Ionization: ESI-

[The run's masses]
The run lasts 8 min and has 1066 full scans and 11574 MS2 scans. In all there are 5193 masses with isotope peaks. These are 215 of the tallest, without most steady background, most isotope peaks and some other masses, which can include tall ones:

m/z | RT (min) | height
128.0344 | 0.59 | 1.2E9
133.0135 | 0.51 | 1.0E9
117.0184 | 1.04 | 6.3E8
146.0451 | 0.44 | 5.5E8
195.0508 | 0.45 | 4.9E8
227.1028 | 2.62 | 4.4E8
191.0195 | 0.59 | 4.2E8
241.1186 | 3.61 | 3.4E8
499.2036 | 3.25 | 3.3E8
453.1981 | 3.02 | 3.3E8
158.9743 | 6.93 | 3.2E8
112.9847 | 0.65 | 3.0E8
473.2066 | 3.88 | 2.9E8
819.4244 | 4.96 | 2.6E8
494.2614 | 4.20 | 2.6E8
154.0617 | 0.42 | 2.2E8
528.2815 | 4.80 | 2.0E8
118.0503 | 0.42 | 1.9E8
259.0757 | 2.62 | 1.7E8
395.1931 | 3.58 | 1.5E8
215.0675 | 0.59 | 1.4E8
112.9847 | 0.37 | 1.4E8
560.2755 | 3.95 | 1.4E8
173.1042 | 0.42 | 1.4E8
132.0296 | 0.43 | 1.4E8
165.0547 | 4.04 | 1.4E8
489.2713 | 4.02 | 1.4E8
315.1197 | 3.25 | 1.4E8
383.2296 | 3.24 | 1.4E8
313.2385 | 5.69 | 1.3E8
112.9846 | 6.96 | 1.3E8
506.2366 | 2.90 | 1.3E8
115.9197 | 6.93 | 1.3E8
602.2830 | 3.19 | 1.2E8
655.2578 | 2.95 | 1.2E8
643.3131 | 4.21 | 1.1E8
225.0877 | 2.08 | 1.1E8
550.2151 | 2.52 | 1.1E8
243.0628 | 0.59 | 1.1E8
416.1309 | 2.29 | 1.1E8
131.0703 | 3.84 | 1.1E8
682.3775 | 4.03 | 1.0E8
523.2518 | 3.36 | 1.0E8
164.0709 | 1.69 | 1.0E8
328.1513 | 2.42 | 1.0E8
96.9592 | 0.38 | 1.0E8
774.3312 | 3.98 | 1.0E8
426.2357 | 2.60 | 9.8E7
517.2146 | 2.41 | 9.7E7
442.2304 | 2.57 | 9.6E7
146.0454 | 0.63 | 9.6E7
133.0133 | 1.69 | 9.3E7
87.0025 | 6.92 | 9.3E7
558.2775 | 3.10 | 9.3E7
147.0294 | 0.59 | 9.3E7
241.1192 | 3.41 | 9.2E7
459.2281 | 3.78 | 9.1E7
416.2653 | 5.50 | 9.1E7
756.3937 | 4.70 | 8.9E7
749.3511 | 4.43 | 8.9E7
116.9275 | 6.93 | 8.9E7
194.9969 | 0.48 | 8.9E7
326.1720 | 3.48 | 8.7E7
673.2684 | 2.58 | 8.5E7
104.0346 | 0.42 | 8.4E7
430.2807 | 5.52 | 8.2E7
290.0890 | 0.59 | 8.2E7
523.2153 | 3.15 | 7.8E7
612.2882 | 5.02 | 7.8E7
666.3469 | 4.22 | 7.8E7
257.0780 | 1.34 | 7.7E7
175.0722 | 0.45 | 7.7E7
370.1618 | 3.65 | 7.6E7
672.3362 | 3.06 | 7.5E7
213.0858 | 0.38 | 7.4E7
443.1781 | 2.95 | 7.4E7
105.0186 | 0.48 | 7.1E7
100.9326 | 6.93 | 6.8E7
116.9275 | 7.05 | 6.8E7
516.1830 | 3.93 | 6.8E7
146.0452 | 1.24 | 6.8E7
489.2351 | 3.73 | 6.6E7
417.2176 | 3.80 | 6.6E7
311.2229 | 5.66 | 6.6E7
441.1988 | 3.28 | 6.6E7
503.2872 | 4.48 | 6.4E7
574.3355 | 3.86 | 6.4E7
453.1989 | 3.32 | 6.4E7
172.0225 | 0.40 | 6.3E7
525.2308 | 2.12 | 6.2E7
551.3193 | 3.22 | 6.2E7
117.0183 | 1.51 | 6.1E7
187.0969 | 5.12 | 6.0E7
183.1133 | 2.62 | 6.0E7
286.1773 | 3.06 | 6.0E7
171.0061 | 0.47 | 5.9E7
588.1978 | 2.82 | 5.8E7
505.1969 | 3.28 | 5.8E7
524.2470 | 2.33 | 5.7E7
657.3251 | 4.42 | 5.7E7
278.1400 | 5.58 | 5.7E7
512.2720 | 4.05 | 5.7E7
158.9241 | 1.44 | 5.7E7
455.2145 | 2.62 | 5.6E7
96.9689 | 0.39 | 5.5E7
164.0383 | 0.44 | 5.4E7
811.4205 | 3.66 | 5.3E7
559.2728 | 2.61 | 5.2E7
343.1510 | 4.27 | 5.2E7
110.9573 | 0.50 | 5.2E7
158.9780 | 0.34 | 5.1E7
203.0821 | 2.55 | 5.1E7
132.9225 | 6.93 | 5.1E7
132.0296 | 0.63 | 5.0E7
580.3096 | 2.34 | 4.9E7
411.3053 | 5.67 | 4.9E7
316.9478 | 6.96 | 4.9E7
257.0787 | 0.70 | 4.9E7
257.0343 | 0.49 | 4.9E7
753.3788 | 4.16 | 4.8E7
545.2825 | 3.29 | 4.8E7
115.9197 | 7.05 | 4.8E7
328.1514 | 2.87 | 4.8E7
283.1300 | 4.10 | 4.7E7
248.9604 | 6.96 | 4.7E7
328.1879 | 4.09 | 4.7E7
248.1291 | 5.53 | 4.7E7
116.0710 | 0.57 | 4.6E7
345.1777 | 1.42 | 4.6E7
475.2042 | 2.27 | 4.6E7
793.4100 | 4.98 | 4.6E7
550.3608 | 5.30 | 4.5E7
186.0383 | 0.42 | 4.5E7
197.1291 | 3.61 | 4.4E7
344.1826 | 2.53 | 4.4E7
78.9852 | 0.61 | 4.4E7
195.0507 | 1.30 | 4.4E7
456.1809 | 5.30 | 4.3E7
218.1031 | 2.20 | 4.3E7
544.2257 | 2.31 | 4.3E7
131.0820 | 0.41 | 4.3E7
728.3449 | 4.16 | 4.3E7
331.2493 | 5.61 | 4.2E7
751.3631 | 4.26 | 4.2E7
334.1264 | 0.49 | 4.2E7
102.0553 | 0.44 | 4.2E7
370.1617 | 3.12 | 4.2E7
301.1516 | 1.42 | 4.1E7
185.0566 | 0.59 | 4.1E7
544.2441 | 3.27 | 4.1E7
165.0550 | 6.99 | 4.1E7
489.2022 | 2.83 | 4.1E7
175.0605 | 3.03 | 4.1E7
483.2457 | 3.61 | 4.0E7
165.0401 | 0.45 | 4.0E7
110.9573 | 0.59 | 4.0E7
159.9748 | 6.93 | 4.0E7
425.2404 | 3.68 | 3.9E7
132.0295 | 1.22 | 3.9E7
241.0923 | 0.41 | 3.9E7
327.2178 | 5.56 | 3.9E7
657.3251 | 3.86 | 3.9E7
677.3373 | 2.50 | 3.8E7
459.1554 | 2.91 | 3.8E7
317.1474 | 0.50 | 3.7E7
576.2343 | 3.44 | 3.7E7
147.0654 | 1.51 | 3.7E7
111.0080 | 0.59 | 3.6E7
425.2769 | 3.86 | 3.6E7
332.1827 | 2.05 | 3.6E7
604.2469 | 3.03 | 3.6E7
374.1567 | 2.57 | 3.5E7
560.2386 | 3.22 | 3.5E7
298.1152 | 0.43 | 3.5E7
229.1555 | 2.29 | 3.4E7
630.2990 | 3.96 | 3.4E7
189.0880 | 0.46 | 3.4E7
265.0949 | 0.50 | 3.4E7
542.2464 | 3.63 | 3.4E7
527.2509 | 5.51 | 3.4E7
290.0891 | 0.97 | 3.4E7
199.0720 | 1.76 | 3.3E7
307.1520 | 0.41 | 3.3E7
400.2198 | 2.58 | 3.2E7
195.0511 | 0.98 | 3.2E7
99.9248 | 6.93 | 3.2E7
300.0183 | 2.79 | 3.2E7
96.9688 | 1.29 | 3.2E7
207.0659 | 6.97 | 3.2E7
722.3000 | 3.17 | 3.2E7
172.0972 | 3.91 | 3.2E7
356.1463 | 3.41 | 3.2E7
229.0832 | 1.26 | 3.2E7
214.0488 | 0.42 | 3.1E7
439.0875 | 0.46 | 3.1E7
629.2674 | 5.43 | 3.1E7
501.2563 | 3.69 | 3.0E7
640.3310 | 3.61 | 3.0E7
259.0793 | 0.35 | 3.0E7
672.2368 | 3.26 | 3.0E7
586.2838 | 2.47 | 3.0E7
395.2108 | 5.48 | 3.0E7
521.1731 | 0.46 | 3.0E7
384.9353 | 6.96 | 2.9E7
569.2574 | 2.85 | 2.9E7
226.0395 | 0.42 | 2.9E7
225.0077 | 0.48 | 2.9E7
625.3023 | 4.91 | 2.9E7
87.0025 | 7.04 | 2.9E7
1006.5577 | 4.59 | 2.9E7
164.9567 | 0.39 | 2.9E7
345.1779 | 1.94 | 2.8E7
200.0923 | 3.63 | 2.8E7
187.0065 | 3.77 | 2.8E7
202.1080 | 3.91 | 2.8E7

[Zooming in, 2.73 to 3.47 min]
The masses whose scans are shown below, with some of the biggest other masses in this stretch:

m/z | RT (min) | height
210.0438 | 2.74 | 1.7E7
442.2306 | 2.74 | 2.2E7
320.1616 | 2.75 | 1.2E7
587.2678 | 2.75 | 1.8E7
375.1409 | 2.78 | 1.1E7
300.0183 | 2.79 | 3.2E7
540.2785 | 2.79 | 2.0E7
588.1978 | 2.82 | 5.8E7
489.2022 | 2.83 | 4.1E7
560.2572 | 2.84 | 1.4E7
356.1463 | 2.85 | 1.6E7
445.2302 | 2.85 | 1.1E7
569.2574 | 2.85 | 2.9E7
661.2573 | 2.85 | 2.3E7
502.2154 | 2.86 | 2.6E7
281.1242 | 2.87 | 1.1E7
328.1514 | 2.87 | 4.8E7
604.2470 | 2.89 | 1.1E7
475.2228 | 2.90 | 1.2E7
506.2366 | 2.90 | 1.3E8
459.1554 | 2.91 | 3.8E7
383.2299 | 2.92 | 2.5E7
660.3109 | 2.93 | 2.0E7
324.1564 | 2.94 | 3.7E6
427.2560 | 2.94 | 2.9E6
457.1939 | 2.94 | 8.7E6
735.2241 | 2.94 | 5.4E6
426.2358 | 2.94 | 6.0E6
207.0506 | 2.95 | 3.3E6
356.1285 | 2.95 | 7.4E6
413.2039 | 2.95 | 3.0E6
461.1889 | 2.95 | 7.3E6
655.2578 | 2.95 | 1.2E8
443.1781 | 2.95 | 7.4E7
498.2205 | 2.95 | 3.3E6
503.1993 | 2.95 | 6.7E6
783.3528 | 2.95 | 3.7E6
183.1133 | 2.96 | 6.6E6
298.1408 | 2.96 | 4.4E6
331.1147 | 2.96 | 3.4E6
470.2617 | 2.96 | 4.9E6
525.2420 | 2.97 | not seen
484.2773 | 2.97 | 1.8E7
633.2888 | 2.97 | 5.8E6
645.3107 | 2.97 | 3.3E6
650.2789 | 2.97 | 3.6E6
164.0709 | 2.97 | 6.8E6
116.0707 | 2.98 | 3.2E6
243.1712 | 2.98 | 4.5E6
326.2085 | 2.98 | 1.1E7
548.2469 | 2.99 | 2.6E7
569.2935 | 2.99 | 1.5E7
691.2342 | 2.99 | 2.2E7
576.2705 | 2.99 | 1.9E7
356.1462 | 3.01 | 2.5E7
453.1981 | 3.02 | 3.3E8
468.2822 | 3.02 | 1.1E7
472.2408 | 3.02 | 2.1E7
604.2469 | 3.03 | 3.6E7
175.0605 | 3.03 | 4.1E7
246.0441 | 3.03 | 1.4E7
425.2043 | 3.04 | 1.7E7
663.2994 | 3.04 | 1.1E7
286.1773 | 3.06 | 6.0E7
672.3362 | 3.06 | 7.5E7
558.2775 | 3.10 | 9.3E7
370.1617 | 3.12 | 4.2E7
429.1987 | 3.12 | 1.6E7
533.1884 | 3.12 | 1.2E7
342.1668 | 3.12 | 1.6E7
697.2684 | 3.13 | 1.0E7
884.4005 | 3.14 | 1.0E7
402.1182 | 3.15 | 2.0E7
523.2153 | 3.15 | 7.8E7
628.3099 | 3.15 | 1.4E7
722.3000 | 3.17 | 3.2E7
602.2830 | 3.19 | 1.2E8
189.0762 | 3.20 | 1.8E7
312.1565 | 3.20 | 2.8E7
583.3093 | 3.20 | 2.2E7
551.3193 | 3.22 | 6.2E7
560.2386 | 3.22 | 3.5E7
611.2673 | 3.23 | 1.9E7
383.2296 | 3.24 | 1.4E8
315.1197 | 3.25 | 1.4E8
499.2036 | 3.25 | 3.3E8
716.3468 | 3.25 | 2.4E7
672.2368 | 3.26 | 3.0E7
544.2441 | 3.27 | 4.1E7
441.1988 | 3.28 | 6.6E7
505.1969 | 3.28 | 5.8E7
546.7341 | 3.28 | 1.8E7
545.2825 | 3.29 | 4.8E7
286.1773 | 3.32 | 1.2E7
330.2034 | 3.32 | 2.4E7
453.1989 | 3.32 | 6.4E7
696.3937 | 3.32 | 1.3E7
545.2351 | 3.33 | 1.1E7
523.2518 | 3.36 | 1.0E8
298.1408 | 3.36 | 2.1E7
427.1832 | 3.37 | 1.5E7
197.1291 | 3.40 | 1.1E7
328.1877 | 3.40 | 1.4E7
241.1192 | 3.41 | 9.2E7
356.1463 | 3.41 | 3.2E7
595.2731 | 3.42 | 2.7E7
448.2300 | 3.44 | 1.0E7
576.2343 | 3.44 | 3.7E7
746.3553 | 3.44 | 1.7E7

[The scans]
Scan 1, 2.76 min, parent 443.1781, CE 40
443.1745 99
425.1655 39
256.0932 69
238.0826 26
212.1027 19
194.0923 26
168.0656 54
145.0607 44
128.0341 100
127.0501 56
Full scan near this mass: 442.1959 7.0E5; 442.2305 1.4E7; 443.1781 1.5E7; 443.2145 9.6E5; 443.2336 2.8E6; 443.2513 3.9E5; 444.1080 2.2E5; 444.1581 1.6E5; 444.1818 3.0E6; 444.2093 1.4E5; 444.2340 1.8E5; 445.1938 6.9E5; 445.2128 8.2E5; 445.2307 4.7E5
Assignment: Likely magnesium adduct ion: MgC16H34NO9Cl-. Estimated probability 0.53.

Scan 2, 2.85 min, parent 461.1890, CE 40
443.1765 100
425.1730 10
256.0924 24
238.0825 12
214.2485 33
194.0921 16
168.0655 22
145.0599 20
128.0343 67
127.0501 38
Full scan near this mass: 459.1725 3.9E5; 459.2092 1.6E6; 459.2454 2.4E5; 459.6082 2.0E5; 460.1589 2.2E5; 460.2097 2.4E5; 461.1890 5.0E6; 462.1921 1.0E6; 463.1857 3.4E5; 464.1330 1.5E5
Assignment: Mass differences fit H2O to 443.1765. Small ions: 145.0599 C5H9N2O3-, 128.0343 C5H6NO3-. Candidate ion formulas, none certain: C18H29N4O10-, score 0.37; C23H29N2O8-, score 0.09. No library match.

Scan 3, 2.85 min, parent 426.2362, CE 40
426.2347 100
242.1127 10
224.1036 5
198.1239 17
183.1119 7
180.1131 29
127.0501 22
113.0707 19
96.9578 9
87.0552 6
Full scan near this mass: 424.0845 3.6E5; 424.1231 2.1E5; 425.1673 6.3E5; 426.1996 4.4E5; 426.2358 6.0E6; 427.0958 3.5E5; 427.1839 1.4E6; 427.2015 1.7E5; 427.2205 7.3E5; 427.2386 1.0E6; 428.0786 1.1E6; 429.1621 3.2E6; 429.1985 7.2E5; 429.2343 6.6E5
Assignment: Ion C19H32N5O6-, likely [M-H]- of C19H33N5O6; structure open. Estimated probability 0.93. Likely class: Polypeptides. This scan alone may not settle the call.
Fragment ions: 87.0552 C3H7N2O- | 113.0707 C5H9N2O- | 127.0501 C5H7N2O2- | 180.1131 C9H14N3O- | 183.1119 C9H15N2O2- | 198.1239 C9H16N3O2- | 242.1127 C10H16N3O4- | 426.2347 C19H32N5O6- precursor

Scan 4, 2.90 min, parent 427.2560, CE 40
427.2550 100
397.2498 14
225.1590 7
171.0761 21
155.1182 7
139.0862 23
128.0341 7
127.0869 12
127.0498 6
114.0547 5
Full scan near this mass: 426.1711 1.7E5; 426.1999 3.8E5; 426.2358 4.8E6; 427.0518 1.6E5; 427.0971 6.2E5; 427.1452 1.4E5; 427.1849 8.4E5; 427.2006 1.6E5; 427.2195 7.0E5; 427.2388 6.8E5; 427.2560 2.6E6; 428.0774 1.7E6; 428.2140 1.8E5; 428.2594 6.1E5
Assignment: Small ions: 128.0341 C5H6NO3-. No confident formula. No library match. The spectrum may be mixed.

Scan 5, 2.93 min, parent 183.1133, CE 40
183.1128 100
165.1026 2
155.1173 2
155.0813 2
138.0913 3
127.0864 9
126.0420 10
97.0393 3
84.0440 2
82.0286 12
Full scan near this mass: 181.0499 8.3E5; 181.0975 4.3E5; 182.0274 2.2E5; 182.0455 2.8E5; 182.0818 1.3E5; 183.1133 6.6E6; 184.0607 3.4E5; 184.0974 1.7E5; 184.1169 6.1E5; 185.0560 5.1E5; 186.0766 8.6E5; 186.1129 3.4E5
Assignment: Composition C9H15N2O2-; not identified further. Estimated probability 1.00. Likely class: Carboxylic acids and derivatives.
Fragment ions: 82.0286 C4H4NO- | 84.0440 C4H6NO- | 97.0393 C4H5N2O- | 127.0864 C6H11N2O- | 138.0913 C8H12NO- | 155.0813 C7H11N2O2- | 155.1173 C8H15N2O- | 165.1026 C9H13N2O- | 183.1128 C9H15N2O2- precursor

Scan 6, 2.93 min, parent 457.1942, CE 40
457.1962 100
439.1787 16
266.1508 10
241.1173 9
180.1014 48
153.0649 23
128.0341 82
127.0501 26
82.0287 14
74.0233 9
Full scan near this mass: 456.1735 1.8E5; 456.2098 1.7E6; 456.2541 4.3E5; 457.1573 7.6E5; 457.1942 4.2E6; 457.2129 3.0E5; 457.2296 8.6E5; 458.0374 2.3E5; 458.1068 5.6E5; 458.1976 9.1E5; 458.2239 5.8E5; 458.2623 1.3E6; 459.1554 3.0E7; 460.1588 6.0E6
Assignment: Mass differences fit H2O to 439.1787. Small ions: 128.0341 C5H6NO3-, 74.0233 C2H4NO2-. Candidate ion formulas, none certain: C19H29N4O9-, score 0.11. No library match.

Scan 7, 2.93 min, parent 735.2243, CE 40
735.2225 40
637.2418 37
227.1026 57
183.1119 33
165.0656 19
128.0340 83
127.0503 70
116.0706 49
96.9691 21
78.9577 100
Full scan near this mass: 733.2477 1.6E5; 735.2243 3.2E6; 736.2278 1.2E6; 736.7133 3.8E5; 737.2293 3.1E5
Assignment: Mass differences fit H3PO4 to 637.2418. Small ions: 128.0340 C5H6NO3-, 116.0706 C5H10NO2-. No confident formula. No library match.

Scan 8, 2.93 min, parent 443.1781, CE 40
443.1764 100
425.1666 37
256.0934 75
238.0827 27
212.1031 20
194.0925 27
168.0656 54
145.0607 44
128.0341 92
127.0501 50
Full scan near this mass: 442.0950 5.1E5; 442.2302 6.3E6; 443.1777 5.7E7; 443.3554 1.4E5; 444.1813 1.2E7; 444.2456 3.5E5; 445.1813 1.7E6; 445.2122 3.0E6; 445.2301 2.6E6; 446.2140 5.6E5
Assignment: Likely magnesium adduct ion: MgC16H34NO9Cl-. Estimated probability 0.53.

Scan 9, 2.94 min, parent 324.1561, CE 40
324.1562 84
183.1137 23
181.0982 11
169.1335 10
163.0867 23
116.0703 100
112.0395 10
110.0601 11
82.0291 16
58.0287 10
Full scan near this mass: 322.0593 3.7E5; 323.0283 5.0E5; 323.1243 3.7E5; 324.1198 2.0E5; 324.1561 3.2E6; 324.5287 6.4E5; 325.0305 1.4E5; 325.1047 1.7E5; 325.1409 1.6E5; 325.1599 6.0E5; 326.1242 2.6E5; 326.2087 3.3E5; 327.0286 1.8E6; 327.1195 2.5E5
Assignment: Ion C15H22N3O5-, likely [M-H]- of C15H23N3O5; structure open. Estimated probability 0.93.
Fragment ions: 58.0287 C2H4NO- | 82.0291 C4H4NO- | 110.0601 C6H8NO- | 112.0395 C5H6NO2- | 116.0703 C5H10NO2- | 163.0867 C9H11N2O- | 169.1335 C9H17N2O- | 181.0982 C9H13N2O2- | 183.1137 C9H15N2O2- | 324.1562 C15H22N3O5- precursor
Ranked candidates for C15H23N3O5 [M-H]-: CC(C)C(NC(=O)C1CCCN1C(=O)C1CCC(=O)N1)C(=O)O (in silico): 0.22 | not listed: 0.78

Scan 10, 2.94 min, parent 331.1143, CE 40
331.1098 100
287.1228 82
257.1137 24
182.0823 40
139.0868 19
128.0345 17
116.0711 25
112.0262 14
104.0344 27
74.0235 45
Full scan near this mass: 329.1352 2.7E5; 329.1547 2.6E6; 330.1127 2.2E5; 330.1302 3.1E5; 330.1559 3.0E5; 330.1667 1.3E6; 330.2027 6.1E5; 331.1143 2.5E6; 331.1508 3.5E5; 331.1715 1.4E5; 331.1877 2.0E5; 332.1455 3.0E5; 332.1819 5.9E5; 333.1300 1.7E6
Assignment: Mass differences fit CO2 to 287.1228, C2H2O3 to 257.1137, C8H13NO5 to 128.0345. Small ions: 128.0345 C5H6NO3-, 116.0711 C5H10NO2-, 104.0344 C3H6NO3-, 74.0235 C2H4NO2-. Candidate ion formulas, none certain: C13H19N2O8-, score 0.45. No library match.

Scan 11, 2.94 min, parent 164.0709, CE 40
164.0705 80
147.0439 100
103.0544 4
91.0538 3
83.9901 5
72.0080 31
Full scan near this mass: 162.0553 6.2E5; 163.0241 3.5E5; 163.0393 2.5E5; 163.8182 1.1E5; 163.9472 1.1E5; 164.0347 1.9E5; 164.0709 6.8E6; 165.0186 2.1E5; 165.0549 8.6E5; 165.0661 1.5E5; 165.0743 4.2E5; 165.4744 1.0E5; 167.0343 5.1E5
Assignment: C9H11NO2, seen as [M-H]-; assigned to Phenylalanine, NC(Cc1ccccc1)C(=O)O. Estimated probability 0.97. Likely class: Carboxylic acids and derivatives.
Fragment ions: 72.0080 C2H2NO2- | 103.0544 C8H7- | 147.0439 C9H7O2- | 164.0705 C9H10NO2- precursor
Ranked candidates for C9H11NO2 [M-H]-: Phenylalanine, NC(Cc1ccccc1)C(=O)O: 0.97 | not listed: 0.03

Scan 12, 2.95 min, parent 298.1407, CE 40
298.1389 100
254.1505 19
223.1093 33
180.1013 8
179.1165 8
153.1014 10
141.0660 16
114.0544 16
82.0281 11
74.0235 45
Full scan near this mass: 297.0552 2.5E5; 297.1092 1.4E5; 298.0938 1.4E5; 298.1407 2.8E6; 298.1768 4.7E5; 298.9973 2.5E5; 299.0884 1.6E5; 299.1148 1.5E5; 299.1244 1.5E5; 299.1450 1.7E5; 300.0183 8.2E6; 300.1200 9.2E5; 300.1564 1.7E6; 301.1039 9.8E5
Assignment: Composition C13H20N3O5-; not identified further. Possibly formed in the source. Estimated probability 1.00.
Fragment ions: 74.0235 C2H4NO2- | 82.0281 C4H4NO- | 114.0544 C5H8NO2- | 141.0660 C6H9N2O2- | 153.1014 C8H13N2O- | 179.1165 C10H15N2O- | 180.1013 C10H14NO2- | 254.1505 C12H20N3O3- | 298.1389 C13H20N3O5- precursor

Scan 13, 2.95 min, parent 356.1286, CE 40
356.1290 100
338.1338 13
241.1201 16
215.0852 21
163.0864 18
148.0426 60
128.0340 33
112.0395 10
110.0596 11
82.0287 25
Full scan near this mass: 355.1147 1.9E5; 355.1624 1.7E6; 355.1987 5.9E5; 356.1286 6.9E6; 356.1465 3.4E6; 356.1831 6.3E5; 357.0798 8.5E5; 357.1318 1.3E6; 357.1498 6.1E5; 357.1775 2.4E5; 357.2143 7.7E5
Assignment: Small ions: 128.0340 C5H6NO3-, 112.0395 C5H6NO2-. Candidate ion formulas, none certain: C15H22N3O5S-, score 0.37. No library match.

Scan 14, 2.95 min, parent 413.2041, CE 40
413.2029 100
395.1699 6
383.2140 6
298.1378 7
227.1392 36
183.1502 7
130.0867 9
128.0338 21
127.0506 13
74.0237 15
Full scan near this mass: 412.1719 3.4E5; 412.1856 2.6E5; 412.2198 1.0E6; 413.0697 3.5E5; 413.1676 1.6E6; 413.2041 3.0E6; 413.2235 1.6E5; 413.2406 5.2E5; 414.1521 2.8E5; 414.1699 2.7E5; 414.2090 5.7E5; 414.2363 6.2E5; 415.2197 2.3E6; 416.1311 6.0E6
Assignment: Small ions: 74.0237 C2H4NO2-. Candidate ion formulas, none certain: C18H29N4O7-, score 0.16. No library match.

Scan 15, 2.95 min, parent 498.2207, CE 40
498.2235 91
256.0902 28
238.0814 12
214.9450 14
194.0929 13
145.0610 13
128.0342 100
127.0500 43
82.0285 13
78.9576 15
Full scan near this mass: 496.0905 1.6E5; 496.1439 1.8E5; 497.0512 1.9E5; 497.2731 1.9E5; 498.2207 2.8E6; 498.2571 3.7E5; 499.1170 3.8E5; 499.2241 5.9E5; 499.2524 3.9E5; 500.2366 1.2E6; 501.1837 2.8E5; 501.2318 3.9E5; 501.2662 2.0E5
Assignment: Small ions: 128.0342 C5H6NO3-. Candidate ion formulas, none certain: C26H32N3O7-, score 0.10. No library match.

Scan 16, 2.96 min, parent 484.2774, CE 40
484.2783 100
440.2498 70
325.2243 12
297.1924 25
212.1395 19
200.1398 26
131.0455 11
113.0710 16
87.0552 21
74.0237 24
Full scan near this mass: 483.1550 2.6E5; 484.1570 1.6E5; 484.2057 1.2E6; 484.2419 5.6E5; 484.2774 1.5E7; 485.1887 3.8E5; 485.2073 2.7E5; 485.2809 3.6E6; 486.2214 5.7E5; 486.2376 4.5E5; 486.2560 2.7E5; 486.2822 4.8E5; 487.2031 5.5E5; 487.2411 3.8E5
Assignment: Small ions: 113.0710 C5H9N2O-, 87.0552 C3H7N2O-, 74.0237 C2H4NO2-. Candidate ion formulas, none certain: C22H38N5O7-, score 0.13. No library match.

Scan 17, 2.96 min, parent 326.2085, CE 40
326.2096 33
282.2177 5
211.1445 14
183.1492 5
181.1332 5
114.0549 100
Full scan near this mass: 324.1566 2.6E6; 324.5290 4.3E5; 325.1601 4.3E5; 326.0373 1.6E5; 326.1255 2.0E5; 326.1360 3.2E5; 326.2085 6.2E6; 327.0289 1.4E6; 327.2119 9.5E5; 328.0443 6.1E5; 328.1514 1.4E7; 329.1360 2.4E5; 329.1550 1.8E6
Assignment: Ion C16H28N3O4-, likely [M-H]- of C16H29N3O4; structure open. Estimated probability 0.99. Likely class: Carboxylic acids and derivatives.
Fragment ions: 114.0549 C5H8NO2- | 181.1332 C10H17N2O- | 183.1492 C10H19N2O- | 211.1445 C11H19N2O2- | 282.2177 C15H28N3O2- | 326.2096 C16H28N3O4- precursor

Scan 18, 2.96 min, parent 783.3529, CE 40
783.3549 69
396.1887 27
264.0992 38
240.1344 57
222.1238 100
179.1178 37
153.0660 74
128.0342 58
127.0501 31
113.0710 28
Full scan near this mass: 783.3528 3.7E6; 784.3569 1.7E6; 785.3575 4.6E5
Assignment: Small ions: 128.0342 C5H6NO3-, 113.0710 C5H9N2O-. No confident formula. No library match.

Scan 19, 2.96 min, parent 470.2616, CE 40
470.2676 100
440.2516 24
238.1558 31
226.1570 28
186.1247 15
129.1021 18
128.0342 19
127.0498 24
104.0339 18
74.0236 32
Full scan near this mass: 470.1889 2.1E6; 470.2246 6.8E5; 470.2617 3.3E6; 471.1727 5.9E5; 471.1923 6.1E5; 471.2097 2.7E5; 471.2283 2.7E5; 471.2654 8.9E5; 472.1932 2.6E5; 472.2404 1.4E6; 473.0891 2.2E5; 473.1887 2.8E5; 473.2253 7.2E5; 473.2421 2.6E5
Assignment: Small ions: 128.0342 C5H6NO3-, 104.0339 C3H6NO3-, 74.0236 C2H4NO2-. No confident formula. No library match.

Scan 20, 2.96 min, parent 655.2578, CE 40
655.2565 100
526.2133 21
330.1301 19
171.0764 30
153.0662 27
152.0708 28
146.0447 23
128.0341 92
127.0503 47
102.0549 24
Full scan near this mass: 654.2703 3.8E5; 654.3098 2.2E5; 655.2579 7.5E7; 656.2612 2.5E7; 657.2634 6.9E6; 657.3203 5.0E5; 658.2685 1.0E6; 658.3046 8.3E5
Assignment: Ion C27H39N6O13-, likely [M-H]- of C27H40N6O13; structure open. Estimated probability 0.82.
Fragment ions: 102.0549 C4H8NO2- | 127.0503 C5H7N2O2- | 128.0341 C5H6NO3- | 152.0708 C8H10NO2- | 153.0662 C7H9N2O2- | 171.0764 C7H11N2O3- | 655.2565 C27H39N6O13- precursor
Ranked candidates for C27H40N6O13 [M-H]-: CC(C)C(NC(=O)C(CC(=O)O)NC(=O)C1CCC(=O)N1)C(=O)N1CCCC1C(=O)NC(CO)C(=O)NC(CCC(=O)O)C(=O)O (in silico): 0.11 | not listed: 0.89

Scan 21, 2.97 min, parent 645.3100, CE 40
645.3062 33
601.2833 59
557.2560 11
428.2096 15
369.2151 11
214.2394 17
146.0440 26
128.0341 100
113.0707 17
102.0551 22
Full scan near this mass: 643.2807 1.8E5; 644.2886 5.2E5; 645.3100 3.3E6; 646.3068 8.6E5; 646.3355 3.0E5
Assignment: Small ions: 128.0341 C5H6NO3-, 102.0551 C4H8NO2-. No confident formula. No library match.

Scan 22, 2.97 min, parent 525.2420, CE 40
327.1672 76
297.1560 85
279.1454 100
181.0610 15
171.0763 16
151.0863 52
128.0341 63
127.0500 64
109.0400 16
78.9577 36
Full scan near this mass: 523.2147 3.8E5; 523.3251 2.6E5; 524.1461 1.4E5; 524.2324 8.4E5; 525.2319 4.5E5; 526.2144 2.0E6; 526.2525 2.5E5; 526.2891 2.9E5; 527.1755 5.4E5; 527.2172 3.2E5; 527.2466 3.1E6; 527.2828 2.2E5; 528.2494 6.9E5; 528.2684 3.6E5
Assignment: Small ions: 128.0341 C5H6NO3-. No confident formula. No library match.

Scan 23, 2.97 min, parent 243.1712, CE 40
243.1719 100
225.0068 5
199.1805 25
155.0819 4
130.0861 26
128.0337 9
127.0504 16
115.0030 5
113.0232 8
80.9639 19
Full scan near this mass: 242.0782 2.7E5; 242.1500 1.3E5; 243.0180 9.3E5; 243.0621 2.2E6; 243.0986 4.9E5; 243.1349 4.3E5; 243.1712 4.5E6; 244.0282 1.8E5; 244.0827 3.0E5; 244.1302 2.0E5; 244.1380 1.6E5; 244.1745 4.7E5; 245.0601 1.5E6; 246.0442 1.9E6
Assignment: Mass differences fit CO2 to 199.1805. Small ions: 113.0232 C5H5O3-. No confident formula. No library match.

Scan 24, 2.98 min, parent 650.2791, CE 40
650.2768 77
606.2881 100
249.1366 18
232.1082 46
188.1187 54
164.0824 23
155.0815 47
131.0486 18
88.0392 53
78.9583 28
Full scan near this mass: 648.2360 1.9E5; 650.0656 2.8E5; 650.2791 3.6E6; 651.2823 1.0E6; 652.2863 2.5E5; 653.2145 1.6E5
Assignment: Mass differences fit CO2 to 606.2881. Small ions: 88.0392 C3H6NO2-. No confident formula. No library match.

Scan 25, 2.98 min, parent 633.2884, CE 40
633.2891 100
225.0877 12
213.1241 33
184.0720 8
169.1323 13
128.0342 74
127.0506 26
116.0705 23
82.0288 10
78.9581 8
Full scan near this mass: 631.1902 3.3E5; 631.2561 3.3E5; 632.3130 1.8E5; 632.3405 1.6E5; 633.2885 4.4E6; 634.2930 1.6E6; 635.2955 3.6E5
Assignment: Ion C29H41N6O10-, likely [M-H]- of C29H42N6O10; structure open. Estimated probability 0.86.
Fragment ions: 82.0288 C4H4NO- | 116.0705 C5H10NO2- | 127.0506 C5H7N2O2- | 128.0342 C5H6NO3- | 169.1323 C9H17N2O- | 184.0720 C7H10N3O3- | 213.1241 C10H17N2O3- | 633.2891 C29H41N6O10- precursor
Ranked candidates for C29H42N6O10 [M-H]-: CC(C)C(NC(=O)C1CCCN1C(=O)C(CCC(=O)O)NC(=O)C(CCC(N)=O)NC(=O)C(N)Cc1ccc(O)cc1)C(=O)O (in silico): 0.14 | not listed: 0.86

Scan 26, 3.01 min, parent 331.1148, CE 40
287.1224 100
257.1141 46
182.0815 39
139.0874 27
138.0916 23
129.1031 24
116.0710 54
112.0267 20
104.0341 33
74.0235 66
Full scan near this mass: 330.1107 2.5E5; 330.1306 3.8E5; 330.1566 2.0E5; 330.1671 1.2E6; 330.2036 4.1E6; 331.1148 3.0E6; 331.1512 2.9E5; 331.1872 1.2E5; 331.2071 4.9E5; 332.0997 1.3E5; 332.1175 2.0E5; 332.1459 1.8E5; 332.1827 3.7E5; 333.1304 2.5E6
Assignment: Mass differences fit CO2 to 287.1224, C2H2O3 to 257.1141. Candidate ion formulas, none certain: C13H19N2O8-, score 0.69. If C13H19N2O8-: fragment formulas: 287.1224 C12H19N2O6-, 257.1141 C11H17N2O5-, 182.0815 C9H12NO3-, 139.0874 C7H11N2O-, 138.0916 C8H12NO-, 129.1031 C6H13N2O-, 116.0710 C5H10NO2-, 104.0341 C3H6NO3-, 74.0235 C2H4NO2-. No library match.

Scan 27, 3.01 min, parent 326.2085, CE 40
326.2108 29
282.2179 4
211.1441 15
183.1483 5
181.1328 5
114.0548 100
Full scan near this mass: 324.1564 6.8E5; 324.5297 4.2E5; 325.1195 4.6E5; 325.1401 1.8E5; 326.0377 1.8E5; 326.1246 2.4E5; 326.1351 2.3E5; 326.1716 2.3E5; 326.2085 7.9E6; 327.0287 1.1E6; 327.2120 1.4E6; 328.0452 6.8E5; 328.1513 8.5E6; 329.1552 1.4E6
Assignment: Ion C16H28N3O4-, likely [M-H]- of C16H29N3O4; structure open. Estimated probability 0.99. Likely class: Carboxylic acids and derivatives.
Fragment ions: 114.0548 C5H8NO2- | 181.1328 C10H17N2O- | 183.1483 C10H19N2O- | 211.1441 C11H19N2O2-

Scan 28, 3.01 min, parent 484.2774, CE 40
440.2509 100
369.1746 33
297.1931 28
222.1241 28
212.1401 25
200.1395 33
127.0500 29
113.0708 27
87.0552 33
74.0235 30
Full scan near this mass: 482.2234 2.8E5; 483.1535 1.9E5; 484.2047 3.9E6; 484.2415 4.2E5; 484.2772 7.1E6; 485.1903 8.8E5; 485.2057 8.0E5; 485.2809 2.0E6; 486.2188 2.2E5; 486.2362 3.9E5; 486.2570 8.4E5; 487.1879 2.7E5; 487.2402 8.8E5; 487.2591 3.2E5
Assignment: Small ions: 113.0708 C5H9N2O-, 87.0552 C3H7N2O-, 74.0235 C2H4NO2-. Candidate ion formulas, none certain: C22H38N5O7-, score 0.10. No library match.

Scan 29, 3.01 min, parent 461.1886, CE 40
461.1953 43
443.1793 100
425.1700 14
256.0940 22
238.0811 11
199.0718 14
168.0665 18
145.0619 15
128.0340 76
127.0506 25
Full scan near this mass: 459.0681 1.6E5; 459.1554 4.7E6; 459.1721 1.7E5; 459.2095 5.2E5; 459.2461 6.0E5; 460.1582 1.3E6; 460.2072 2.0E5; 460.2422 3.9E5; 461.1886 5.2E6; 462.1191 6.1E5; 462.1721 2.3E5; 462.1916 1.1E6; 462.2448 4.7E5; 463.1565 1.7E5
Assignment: Small ions: 128.0340 C5H6NO3-. Candidate ion formulas, none certain: C23H29N2O8-, score 0.20. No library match.

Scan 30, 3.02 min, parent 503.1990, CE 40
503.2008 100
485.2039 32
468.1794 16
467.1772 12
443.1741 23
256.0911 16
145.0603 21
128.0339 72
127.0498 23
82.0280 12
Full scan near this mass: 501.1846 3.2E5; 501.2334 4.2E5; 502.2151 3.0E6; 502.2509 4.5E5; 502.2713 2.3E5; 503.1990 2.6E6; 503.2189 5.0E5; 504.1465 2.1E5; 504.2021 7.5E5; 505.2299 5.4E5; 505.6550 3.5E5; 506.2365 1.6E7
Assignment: Mass differences fit 2 H2O to 467.1772, C2H4O2 to 443.1741. Small ions: 128.0339 C5H6NO3-. No confident formula. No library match.

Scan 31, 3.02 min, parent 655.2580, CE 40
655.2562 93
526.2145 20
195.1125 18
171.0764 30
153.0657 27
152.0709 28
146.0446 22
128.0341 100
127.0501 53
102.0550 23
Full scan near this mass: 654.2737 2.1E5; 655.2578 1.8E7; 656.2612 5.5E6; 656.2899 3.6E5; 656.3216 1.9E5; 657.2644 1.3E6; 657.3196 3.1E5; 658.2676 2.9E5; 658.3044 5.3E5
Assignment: Ion C27H39N6O13-, likely [M-H]- of C27H40N6O13; structure open. Estimated probability 0.82.
Fragment ions: 102.0550 C4H8NO2- | 127.0501 C5H7N2O2- | 128.0341 C5H6NO3- | 152.0709 C8H10NO2- | 153.0657 C7H9N2O2- | 171.0764 C7H11N2O3- | 195.1125 C10H15N2O2- | 655.2562 C27H39N6O13- precursor
Ranked candidates for C27H40N6O13 [M-H]-: CC(C)C(NC(=O)C(CC(=O)O)NC(=O)C1CCC(=O)N1)C(=O)N1CCCC1C(=O)NC(CO)C(=O)NC(CCC(=O)O)C(=O)O (in silico): 0.11 | not listed: 0.89

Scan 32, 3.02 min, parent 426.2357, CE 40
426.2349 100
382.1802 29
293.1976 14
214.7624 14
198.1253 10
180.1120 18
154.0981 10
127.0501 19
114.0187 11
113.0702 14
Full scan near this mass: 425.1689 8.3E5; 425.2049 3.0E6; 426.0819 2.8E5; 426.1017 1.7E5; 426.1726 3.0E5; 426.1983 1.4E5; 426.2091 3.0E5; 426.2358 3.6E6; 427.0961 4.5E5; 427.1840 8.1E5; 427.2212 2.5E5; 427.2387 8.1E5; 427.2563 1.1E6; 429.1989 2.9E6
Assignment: Composition C19H32N5O6-; not identified further. Another ion of the same compound would help confirm this. Estimated probability 0.91.
Fragment ions: 113.0702 C5H9N2O- | 114.0187 C4H4NO3- | 127.0501 C5H7N2O2- | 154.0981 C7H12N3O- | 180.1120 C9H14N3O- | 426.2349 C19H32N5O6- precursor

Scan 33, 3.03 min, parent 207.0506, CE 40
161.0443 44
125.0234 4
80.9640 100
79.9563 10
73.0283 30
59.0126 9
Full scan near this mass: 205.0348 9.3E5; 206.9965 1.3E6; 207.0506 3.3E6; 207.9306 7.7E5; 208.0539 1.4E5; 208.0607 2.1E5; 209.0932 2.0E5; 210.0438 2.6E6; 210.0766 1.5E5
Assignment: Composition C7H11O7-; not identified further.

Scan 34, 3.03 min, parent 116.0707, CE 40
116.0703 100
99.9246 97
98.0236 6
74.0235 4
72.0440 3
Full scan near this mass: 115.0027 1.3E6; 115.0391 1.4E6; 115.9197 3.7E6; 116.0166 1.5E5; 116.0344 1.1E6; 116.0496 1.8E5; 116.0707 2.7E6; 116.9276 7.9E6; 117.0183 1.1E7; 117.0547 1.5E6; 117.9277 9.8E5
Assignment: Ion C5H10NO2-, likely [M-H]- of C5H11NO2; structure open. The spectrum may be mixed.

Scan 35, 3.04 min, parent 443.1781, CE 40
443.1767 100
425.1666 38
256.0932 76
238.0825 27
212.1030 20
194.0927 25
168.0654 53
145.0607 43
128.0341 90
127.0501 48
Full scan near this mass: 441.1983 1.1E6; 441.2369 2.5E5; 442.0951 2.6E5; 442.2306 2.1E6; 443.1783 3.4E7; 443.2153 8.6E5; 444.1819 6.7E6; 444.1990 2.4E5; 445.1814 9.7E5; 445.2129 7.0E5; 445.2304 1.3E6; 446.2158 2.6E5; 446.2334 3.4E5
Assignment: Likely magnesium adduct ion: MgC16H34NO9Cl-. Estimated probability 0.53.

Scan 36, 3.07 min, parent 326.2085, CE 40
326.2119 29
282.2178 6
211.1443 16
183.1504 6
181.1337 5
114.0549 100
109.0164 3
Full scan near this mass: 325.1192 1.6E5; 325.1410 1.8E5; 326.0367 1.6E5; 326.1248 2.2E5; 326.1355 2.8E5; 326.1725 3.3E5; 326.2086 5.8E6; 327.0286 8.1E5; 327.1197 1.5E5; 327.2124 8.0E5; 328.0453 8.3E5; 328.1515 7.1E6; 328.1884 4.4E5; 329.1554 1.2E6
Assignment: Ion C16H28N3O4-, likely [M-H]- of C16H29N3O4; structure open. Estimated probability 0.99. Likely class: Carboxylic acids and derivatives.
Fragment ions: 114.0549 C5H8NO2- | 181.1337 C10H17N2O- | 211.1443 C11H19N2O2- | 282.2178 C15H28N3O2-

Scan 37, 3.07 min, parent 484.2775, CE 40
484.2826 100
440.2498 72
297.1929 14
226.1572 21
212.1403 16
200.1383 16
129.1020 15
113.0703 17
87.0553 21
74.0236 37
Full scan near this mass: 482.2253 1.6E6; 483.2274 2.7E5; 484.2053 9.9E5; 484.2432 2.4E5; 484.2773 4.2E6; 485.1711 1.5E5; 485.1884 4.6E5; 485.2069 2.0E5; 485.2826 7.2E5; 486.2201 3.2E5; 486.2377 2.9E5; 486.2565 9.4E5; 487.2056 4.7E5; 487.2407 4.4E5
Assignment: Small ions: 87.0553 C3H7N2O-, 74.0236 C2H4NO2-. Candidate ion formulas, none certain: C22H38N5O7-, score 0.11. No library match.

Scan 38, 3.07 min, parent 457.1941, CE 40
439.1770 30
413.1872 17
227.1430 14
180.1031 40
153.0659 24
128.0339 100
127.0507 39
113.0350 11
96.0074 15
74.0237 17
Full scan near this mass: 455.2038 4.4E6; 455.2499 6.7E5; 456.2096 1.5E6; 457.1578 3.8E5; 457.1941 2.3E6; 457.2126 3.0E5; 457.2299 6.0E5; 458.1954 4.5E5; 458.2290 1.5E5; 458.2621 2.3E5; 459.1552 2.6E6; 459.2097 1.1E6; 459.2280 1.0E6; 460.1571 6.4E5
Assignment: Small ions: 74.0237 C2H4NO2-. No confident formula. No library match.

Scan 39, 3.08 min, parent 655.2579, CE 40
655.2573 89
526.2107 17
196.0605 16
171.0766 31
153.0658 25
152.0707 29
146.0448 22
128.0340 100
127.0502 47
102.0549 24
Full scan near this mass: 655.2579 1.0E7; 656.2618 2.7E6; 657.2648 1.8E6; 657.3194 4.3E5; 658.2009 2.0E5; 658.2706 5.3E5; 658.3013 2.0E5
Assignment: Ion C27H39N6O13-, likely [M-H]- of C27H40N6O13; structure open. Estimated probability 0.82.
Fragment ions: 102.0549 C4H8NO2- | 127.0502 C5H7N2O2- | 128.0340 C5H6NO3- | 152.0707 C8H10NO2- | 153.0658 C7H9N2O2- | 171.0766 C7H11N2O3- | 526.2107 C22H32N5O10- | 655.2573 C27H39N6O13- precursor
Ranked candidates for C27H40N6O13 [M-H]-: CC(C)C(NC(=O)C(CC(=O)O)NC(=O)C1CCC(=O)N1)C(=O)N1CCCC1C(=O)NC(CO)C(=O)NC(CCC(=O)O)C(=O)O (in silico): 0.11 | not listed: 0.89

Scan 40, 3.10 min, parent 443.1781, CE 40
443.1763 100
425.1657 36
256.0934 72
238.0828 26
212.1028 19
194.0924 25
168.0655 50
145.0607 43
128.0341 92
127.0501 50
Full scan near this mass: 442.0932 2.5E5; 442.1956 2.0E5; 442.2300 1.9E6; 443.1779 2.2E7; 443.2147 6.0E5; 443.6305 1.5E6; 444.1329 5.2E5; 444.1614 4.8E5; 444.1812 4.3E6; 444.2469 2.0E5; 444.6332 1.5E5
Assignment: Likely magnesium adduct ion: MgC16H34NO9Cl-. Estimated probability 0.53.

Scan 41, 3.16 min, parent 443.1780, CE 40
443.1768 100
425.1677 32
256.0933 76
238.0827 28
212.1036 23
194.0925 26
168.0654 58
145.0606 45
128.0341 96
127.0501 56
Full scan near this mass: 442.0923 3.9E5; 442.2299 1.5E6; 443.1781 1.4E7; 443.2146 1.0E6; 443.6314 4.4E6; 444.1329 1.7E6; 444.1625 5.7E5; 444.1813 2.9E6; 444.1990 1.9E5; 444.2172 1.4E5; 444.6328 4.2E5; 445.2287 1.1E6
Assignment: Likely magnesium adduct ion: MgC16H34NO9Cl-. Estimated probability 0.53.

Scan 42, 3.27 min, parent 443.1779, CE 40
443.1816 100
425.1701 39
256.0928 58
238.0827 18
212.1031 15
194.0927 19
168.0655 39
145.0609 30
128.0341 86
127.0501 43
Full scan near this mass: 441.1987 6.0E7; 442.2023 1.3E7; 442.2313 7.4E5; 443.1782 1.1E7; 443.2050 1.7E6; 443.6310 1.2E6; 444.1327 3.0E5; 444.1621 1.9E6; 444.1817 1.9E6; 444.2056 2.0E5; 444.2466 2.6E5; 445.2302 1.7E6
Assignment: Likely magnesium adduct ion: MgC16H34NO9Cl-. Estimated probability 0.53.

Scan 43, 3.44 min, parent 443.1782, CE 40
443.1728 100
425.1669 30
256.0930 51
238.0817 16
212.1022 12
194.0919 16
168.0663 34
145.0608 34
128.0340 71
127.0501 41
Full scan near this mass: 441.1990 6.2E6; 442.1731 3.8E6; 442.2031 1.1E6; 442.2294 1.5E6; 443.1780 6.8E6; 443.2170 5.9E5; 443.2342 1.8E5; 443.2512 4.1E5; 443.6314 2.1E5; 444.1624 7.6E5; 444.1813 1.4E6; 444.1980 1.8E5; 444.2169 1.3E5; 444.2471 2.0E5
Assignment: Likely magnesium adduct ion: MgC16H34NO9Cl-. Estimated probability 0.53.

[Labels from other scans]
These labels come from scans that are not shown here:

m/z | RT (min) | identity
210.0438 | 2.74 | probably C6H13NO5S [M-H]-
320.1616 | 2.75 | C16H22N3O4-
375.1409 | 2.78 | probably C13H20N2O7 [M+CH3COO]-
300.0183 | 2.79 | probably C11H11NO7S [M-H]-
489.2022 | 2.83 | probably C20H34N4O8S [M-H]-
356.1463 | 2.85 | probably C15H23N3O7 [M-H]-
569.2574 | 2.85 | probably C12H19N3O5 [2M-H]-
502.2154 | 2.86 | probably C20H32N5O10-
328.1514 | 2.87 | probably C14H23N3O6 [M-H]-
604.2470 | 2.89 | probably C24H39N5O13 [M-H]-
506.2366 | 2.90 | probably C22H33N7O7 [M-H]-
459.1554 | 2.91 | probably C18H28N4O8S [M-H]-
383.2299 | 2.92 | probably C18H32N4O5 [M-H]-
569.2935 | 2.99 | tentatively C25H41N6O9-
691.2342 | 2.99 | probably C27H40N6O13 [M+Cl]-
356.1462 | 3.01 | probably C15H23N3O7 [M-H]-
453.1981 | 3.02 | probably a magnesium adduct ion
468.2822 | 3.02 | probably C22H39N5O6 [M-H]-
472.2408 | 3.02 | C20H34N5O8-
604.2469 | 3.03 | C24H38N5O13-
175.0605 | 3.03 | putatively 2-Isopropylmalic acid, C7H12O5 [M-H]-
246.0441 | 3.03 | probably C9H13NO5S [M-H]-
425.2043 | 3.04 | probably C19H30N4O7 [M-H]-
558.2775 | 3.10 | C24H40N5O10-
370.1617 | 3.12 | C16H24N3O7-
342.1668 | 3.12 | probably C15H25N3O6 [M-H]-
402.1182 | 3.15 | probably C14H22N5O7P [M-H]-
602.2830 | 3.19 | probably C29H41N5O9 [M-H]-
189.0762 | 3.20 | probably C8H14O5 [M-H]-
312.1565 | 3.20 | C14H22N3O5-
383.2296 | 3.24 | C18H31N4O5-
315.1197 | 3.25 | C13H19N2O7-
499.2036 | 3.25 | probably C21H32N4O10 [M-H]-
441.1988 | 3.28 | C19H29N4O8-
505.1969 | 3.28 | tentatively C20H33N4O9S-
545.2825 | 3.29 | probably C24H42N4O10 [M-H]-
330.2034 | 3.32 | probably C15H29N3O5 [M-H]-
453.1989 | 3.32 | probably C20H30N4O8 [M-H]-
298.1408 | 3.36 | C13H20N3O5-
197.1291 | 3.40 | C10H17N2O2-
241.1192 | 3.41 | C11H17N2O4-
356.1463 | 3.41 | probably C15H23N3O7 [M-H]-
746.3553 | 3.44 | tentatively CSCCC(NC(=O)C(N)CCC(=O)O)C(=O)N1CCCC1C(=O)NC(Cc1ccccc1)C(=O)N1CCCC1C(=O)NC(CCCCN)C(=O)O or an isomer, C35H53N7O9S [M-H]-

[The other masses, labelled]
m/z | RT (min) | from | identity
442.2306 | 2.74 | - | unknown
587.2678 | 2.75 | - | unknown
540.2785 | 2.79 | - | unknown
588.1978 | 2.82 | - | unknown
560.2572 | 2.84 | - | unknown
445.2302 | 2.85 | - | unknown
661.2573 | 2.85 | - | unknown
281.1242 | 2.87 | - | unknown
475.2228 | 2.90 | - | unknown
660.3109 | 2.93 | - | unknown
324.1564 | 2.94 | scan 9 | probably C15H23N3O5 [M-H]-
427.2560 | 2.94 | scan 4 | unknown
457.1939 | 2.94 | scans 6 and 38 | unknown
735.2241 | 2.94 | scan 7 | unknown
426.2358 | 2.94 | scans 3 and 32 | probably C19H33N5O6 [M-H]-
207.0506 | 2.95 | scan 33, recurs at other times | probably C7H11O7- (perhaps background, or a peak's tail)
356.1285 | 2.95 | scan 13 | unknown
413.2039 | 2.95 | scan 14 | unknown
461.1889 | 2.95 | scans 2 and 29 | unknown
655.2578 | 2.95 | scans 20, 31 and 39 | probably C27H40N6O13 [M-H]-
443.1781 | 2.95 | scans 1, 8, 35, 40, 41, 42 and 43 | probably a magnesium adduct ion
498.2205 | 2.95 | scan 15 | unknown
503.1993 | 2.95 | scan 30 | unknown
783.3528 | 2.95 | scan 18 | unknown
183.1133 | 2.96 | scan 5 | C9H15N2O2-
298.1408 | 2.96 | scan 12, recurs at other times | C13H20N3O5- (perhaps background, or a peak's tail)
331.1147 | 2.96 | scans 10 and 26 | unknown
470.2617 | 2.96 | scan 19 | unknown
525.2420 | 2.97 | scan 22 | unknown
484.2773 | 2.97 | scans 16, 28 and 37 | unknown
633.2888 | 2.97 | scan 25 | probably C29H42N6O10 [M-H]-
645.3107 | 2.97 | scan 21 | unknown
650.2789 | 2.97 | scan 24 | unknown
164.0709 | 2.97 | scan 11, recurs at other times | Phenylalanine, C9H11NO2 [M-H]- (perhaps background, or a peak's tail)
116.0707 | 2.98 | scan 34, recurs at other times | probably C5H11NO2 [M-H]- (the spectrum may be mixed) (perhaps background, or a peak's tail)
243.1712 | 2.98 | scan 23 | unknown
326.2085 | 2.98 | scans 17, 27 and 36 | probably C16H29N3O4 [M-H]-
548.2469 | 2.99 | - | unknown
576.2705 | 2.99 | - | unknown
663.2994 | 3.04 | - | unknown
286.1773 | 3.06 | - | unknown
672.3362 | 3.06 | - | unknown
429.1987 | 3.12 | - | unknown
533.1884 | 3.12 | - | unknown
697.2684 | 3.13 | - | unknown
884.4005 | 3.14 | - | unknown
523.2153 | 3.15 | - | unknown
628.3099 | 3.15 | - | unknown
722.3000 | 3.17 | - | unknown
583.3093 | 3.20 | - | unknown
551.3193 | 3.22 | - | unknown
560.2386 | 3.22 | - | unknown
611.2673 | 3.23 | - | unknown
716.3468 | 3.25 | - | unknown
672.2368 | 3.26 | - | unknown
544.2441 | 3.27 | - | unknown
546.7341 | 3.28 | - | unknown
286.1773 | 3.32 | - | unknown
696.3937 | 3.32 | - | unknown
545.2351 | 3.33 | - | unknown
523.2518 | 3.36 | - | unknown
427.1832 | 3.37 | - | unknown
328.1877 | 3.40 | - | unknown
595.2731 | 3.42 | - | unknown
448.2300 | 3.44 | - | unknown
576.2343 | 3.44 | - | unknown